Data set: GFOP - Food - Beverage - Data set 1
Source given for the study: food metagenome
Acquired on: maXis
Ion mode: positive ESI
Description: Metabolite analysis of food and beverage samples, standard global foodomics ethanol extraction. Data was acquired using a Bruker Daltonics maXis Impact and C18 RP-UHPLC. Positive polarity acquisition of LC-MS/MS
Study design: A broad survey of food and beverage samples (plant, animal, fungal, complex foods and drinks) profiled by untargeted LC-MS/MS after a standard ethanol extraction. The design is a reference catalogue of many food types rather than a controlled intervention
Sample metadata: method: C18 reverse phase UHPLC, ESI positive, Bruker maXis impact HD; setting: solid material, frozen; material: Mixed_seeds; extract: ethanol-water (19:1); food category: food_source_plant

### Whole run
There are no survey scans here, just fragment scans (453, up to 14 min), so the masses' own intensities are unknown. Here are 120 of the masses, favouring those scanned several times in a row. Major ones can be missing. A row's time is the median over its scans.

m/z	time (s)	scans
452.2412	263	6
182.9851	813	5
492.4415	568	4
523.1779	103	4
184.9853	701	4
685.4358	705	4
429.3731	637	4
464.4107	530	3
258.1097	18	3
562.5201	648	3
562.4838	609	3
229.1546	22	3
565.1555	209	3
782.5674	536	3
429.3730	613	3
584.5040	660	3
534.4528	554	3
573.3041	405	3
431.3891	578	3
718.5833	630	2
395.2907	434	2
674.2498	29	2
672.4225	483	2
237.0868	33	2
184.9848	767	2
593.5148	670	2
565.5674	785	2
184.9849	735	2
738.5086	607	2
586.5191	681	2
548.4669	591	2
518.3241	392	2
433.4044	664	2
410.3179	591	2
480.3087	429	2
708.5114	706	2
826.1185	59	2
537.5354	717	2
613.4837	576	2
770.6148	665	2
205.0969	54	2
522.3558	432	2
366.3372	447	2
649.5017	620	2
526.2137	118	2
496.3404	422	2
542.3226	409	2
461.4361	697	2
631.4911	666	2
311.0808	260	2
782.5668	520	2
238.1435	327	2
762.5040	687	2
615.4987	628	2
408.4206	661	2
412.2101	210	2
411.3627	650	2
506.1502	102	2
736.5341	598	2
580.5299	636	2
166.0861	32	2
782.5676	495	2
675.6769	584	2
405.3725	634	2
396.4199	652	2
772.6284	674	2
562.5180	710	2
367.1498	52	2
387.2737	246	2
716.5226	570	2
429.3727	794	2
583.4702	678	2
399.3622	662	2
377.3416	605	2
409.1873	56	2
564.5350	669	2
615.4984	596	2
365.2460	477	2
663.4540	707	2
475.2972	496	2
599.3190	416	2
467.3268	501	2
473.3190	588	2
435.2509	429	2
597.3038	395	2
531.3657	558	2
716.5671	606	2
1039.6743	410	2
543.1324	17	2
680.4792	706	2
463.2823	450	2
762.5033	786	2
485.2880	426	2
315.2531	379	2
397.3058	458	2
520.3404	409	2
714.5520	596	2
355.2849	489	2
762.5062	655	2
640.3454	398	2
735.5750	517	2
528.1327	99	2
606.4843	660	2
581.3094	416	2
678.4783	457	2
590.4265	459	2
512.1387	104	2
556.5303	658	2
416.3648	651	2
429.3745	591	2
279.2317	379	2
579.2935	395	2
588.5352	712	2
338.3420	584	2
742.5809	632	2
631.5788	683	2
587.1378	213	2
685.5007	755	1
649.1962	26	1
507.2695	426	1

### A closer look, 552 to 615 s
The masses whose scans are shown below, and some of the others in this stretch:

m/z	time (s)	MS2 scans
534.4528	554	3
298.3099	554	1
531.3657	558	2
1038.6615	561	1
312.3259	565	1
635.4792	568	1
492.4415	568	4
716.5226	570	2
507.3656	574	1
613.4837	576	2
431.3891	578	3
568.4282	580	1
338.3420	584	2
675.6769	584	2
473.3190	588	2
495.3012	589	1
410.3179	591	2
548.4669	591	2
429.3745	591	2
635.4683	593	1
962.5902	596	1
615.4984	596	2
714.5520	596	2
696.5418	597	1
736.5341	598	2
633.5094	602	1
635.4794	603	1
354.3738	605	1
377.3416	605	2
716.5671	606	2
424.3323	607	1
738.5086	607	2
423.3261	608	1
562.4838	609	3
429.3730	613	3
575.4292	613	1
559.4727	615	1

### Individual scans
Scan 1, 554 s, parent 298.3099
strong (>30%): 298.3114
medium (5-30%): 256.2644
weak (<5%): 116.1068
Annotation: Likely formula C19H39NO ([M+H]+, ion C19H40NO+).
Assigned peaks: 116.1068: C6H14NO+ | 256.2644: C16H34NO+ (loss of C3H6) | 298.3114: precursor

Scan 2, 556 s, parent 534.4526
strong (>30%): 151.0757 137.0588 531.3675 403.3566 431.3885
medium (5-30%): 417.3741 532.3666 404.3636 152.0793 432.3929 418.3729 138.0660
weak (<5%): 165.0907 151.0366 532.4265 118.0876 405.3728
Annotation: Tentative composition C33H60NO4+.
Assigned peaks: 137.0588: C8H9O2+ | 151.0757: C9H11O2+ | 165.0907: C10H13O2+ | 403.3566: C27H47O2+ | 404.3636: C27H48O2+• | 417.3741: C28H49O2+ | 431.3885: C29H51O2+

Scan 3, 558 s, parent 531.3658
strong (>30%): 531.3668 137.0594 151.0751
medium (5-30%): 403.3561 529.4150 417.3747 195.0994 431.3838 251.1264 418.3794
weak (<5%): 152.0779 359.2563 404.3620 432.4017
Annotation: Tentative composition C30H52NaO6+.
Assigned peaks: 137.0594: C8H9O2+ | 151.0751: C9H11O2+ | 195.0994: C9H16NaO3+ | 431.3838: C27H52NaO2+ (loss of C3O4) | 531.3668: precursor

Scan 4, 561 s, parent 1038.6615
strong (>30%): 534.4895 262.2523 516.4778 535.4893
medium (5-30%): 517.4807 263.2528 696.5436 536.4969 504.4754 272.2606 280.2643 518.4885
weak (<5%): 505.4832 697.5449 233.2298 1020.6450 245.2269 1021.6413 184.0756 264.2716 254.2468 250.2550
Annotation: Likely formula C52H95NO19 ([M+H]+, ion C52H96NO19+). Much of the strong signal is not assigned to this ion.

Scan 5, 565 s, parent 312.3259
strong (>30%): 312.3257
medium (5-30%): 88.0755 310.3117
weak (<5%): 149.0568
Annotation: Ion formula C20H42NO+; adduct and structure open.

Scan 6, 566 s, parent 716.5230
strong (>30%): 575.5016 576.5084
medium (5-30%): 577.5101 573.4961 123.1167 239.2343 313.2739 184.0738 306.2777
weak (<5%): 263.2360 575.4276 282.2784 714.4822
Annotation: Ion formula C39H75NO8P+; adduct and structure open. Likely class: Glycerophospholipids.
Assigned peaks: 123.1167: C9H15+ | 184.0738: C5H15NO4P+ | 263.2360: C18H31O+ | 282.2784: C18H36NO+ | 306.2777: C20H36NO+ | 313.2739: C19H37O3+ | 575.5016: C37H67O4+ | 576.5084: C33H71NO4P+

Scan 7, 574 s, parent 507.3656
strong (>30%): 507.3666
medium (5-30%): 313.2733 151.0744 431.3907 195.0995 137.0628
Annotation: Tentative composition C28H52NaO6+.
Assigned peaks: 151.0744: C9H11O2+ | 195.0995: C9H16NaO3+ | 313.2733: C19H37O3+ | 507.3666: precursor

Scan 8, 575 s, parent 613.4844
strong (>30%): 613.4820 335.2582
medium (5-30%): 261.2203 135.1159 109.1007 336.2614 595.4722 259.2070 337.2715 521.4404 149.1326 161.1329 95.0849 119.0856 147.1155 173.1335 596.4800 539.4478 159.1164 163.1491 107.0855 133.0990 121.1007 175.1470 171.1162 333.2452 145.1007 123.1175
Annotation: Likely formula C39H64O5 ([M+H]+, ion C39H65O5+). Likely class: Glycerolipids.
Assigned peaks: 95.0849: C7H11+ | 107.0855: C8H11+ | 109.1007: C8H13+ | 119.0856: C9H11+ | 121.1007: C9H13+ | 123.1175: C9H15+ | 135.1159: C10H15+ | 145.1007: C11H13+ | 149.1326: C11H17+ | 159.1164: C12H15+ | 161.1329: C12H17+ | 171.1162: C13H15+ | 261.2203: C18H29O+ | 335.2582: C21H35O3+ | 539.4478: C36H59O3+ (loss of C3H6O2) | 595.4722: C39H63O4+ (loss of H2O) | 596.4800: C39H64O4+• | 613.4820: precursor

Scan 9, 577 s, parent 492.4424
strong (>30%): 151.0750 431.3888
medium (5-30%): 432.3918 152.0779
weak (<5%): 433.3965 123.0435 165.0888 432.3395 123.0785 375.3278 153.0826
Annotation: Tentative composition C31H58NO3+.
Assigned peaks: 151.0750: C9H11O2+ | 431.3888: C29H51O2+ (loss of C2H7NO)

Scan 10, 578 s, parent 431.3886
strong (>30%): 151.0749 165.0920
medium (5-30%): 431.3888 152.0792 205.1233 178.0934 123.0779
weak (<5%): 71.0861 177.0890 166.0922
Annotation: Tentative composition C29H51O2+. This scan alone may not settle the call.
Assigned peaks: 71.0861: C5H11+ | 151.0749: C9H11O2+ | 431.3888: precursor

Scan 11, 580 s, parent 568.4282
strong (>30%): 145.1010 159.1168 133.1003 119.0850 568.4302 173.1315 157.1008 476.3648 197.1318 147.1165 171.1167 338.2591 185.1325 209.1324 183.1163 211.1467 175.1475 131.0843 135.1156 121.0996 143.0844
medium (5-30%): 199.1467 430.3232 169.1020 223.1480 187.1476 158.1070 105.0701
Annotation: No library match. No confident formula. By mass alone: 173.1315 C13H17+, 171.1167 C13H15+, 159.1168 C12H15+, 157.1008 C12H13+, 147.1165 C11H15+, 145.1010 C11H13+, 133.1003 C10H13+, 119.0850 C9H11+, 105.0701 C8H9+.

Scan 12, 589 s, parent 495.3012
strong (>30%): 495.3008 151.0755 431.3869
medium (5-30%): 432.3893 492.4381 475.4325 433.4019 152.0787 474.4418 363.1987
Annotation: Likely Cc1ccc(-c2ccc3c(c2)C=C(C(=O)Nc2ccc(C[N+](C)(C)C4CCOCC4)cc2)CCC3)cc1 (C33H39N2O2, [M]+). This scan alone may not settle the call.
Structure candidates for C33H39N2O2 [M]+, most likely first: 0.72 Cc1ccc(-c2ccc3c(c2)C=C(C(=O)Nc2ccc(C[N+](C)(C)C4CCOCC4)cc2)CCC3)cc1 | 0.28 none of these
Assigned peaks: 151.0755: C9H11O2+ | 495.3008: precursor

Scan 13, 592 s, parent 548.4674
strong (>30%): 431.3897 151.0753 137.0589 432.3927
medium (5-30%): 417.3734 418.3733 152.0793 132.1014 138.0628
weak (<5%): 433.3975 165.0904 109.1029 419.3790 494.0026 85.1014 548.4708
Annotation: Tentative composition C34H62NO4+.
Assigned peaks: 132.1014: C6H14NO2+ | 137.0589: C8H9O2+ | 151.0753: C9H11O2+ | 165.0904: C10H13O2+ | 417.3734: C28H49O2+ | 431.3897: C29H51O2+ | 548.4708: precursor

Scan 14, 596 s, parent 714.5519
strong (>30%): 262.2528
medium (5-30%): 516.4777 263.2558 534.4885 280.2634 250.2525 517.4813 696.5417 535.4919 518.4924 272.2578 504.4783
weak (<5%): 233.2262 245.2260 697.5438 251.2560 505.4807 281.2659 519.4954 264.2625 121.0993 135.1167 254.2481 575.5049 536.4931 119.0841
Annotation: A weak lead: HexCer 34:2;O3, C40H75NO9, [M+H]+.
Assigned peaks: 250.2525: C17H32N+ | 262.2528: C18H32N+ | 272.2578: C16H34NO2+ | 280.2634: C18H34NO+ | 504.4783: C33H62NO2+ | 516.4777: C34H62NO2+ | 518.4924: C34H64NO2+ | 534.4885: C34H64NO3+ | 696.5417: C40H74NO8+ (loss of H2O)

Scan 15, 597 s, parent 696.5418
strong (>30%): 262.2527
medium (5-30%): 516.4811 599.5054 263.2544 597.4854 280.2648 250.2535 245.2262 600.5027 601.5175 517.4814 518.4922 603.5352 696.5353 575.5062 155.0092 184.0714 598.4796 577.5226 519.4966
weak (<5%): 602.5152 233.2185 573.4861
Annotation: Elutes with scan 14, and the two masses fit one molecule, C40H75NO9, as [M+H]+ there and [M+H-H2O]+ here. Going by this scan only: A weak lead: HexCer 34:3;O2, C40H73NO8, [M+H]+.
Assigned peaks: 245.2262: C18H29+ | 250.2535: C17H32N+ | 262.2527: C18H32N+ | 517.4814: C31H65O5+ | 518.4922: C34H64NO2+ | 573.4861: C37H65O4+ | 597.4854: C39H65O4+ | 599.5054: C39H67O4+ | 601.5175: C39H69O4+ (loss of CH5NO4) | 602.5152: C38H68NO4+ (loss of C2H6O4) | 603.5352: C39H71O4+ (loss of CH3NO4) | 696.5353: precursor

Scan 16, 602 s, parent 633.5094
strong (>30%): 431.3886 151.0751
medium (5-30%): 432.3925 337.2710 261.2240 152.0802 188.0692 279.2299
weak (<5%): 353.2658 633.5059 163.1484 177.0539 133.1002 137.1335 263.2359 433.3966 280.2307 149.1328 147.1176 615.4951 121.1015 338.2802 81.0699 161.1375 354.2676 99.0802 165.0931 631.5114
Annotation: Tentative composition C39H69O6+.
Assigned peaks: 151.0751: C9H11O2+ | 163.1484: C12H19+ | 431.3886: C29H51O2+ | 633.5059: precursor

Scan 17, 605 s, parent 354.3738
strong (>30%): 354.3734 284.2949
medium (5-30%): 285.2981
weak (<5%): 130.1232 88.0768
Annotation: Likely formula C23H47NO ([M+H]+, ion C23H48NO+). Likely class: Fatty Acyls.
Structure candidates for C23H47NO [M+H]+, most likely first: 0.12 N-hexadecylheptanamide, CCCCCCCCCCCCCCCCNC(=O)CCCCCC | 0.11 amylamine-C18:0, CCCCCCCCCCCCCCCCCC(=O)NCCCCC | 0.04 N-(3-methylbutyl)octadecanamide, CCCCCCCCCCCCCCCCCC(=O)NCCC(C)C | 0.73 none of these
Assigned peaks: 130.1232: C7H16NO+ | 284.2949: C18H38NO+ (loss of C5H10) | 354.3734: precursor

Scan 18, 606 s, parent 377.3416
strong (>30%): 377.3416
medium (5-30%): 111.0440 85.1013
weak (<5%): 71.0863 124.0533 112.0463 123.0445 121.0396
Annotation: [M+H]+ of C25H44O2; probably 5-Nonadecylresorcinol, CCCCCCCCCCCCCCCCCCCc1cc(O)cc(O)c1 or a near isomer. Likely class: Phenols.
Assigned peaks: 71.0863: C5H11+ | 85.1013: C6H13+ | 111.0440: C6H7O2+ | 123.0445: C7H7O2+ | 377.3416: precursor

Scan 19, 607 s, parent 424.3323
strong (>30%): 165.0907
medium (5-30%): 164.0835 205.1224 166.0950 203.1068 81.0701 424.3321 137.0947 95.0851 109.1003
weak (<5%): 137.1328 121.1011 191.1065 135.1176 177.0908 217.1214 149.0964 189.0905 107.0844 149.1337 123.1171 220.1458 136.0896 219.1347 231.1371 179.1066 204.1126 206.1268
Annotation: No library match. No confident formula. By mass alone: 109.1003 C8H13+, 95.0851 C7H11+, 81.0701 C6H9+.

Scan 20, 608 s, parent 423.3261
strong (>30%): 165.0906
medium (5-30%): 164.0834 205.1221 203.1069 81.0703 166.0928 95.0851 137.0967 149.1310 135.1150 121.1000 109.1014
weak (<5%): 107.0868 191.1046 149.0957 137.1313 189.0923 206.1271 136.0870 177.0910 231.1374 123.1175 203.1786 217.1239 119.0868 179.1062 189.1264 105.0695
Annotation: Tentative composition C29H43O2+. Likely class: Prenol lipids.
Structure candidates, most likely first: 0.07 Vatiquinone, CC(C)=CCCC(C)=CCCC(C)=CCCC(C)(O)CCC1=C(C)C(=O)C(C)=C(C)C1=O as [M+H-H2O]+ | 0.06 CC(C=CC1C(C)CCCC1(C)C)=CC=CC1(C)CCc2c(C)c(O)c(C)c(C)c2O1 as [M+H]+ | 0.04 CC(C)=CCCC(C)=CCCC(C)=CC=CC1(C)CCc2c(C)c(O)c(C)c(C)c2O1 as [M+H]+ (in silico) | 0.83 none of these
Assigned peaks: 81.0703: C6H9+ | 95.0851: C7H11+ | 109.1014: C8H13+ | 137.0967: C9H13O+ | 137.1313: C10H17+ | 149.0957: C10H13O+ | 164.0834: C10H12O2+• | 165.0906: C10H13O2+ | 203.1069: C13H15O2+ | 205.1221: C13H17O2+

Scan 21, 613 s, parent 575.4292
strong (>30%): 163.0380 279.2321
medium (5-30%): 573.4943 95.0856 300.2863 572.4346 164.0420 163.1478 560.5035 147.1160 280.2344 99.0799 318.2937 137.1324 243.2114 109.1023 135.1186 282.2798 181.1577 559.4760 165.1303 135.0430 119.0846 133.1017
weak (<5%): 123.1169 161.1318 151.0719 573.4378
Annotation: Tentative composition C35H59O6+.
Assigned peaks: 95.0856: C7H11+ | 99.0799: C6H11O+ | 119.0846: C9H11+ | 123.1169: C9H15+ | 133.1017: C10H13+ | 135.0430: C8H7O2+ | 137.1324: C10H17+ | 147.1160: C11H15+ | 161.1318: C12H17+ | 163.0380: C9H7O3+ | 163.1478: C12H19+ | 181.1577: C12H21O+ | 243.2114: C18H27+ | 279.2321: C18H31O2+

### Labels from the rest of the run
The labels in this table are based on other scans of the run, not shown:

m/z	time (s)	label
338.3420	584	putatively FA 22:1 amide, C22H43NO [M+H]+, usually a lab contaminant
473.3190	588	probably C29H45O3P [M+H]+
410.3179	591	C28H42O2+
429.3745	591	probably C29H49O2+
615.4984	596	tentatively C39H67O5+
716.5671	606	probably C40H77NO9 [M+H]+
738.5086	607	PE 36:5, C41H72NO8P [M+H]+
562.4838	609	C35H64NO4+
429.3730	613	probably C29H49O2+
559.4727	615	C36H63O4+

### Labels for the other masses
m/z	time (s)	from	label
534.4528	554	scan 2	tentatively C33H60NO4+
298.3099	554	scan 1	probably C19H39NO [M+H]+
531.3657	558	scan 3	tentatively C30H52NaO6+
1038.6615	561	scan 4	probably C52H95NO19 [M+H]+ (the spectrum may be mixed)
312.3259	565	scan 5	probably C20H42NO+
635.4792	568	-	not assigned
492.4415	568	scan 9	tentatively C31H58NO3+
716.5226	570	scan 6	C39H75NO8P+
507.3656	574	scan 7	tentatively C28H52NaO6+
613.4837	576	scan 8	probably C39H64O5 [M+H]+
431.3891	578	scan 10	tentatively C29H51O2+
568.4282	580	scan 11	not assigned
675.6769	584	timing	probably [2M+H]+ of the molecule that gives 338.3420 (putatively FA 22:1 amide), usually a lab contaminant
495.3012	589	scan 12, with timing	likely Cc1ccc(-c2ccc3c(c2)C=C(C(=O)Nc2ccc(C[N+](C)(C)C4CCOCC4)cc2)CCC3)cc1, C33H39N2O2 [M]+, though it may just be [M+Na]+ of the molecule that gives 473.3190 (C29H45O3P)
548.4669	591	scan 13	tentatively C34H62NO4+
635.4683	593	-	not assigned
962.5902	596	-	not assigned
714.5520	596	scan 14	tentatively HexCer 34:2;O3, C40H75NO9 [M+H]+
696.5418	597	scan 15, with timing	tentatively HexCer 34:3;O2, C40H73NO8 [M+H]+, though it may just be [M+H-H2O]+ of the molecule that gives 714.5520 (tentatively HexCer 34:2;O3)
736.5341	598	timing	probably [M+Na]+ of the molecule that gives 714.5520 (tentatively HexCer 34:2;O3)
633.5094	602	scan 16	tentatively C39H69O6+
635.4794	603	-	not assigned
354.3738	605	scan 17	probably C23H47NO [M+H]+
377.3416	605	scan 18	likely 5-Nonadecylresorcinol or an isomer, C25H44O2 [M+H]+
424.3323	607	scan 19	not assigned
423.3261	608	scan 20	tentatively C29H43O2+
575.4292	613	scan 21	tentatively C35H59O6+

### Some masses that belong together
- At 584 s, 2 masses probably come from one molecule, putatively FA 22:1 amide (C22H43NO), usually a lab contaminant: 338.3420 [M+H]+ and 675.6769 [2M+H]+.
- At 596 s, 2 masses probably come from one molecule, tentatively HexCer 34:2;O3 (C40H75NO9): 714.5520 [M+H]+ and 736.5341 [M+Na]+.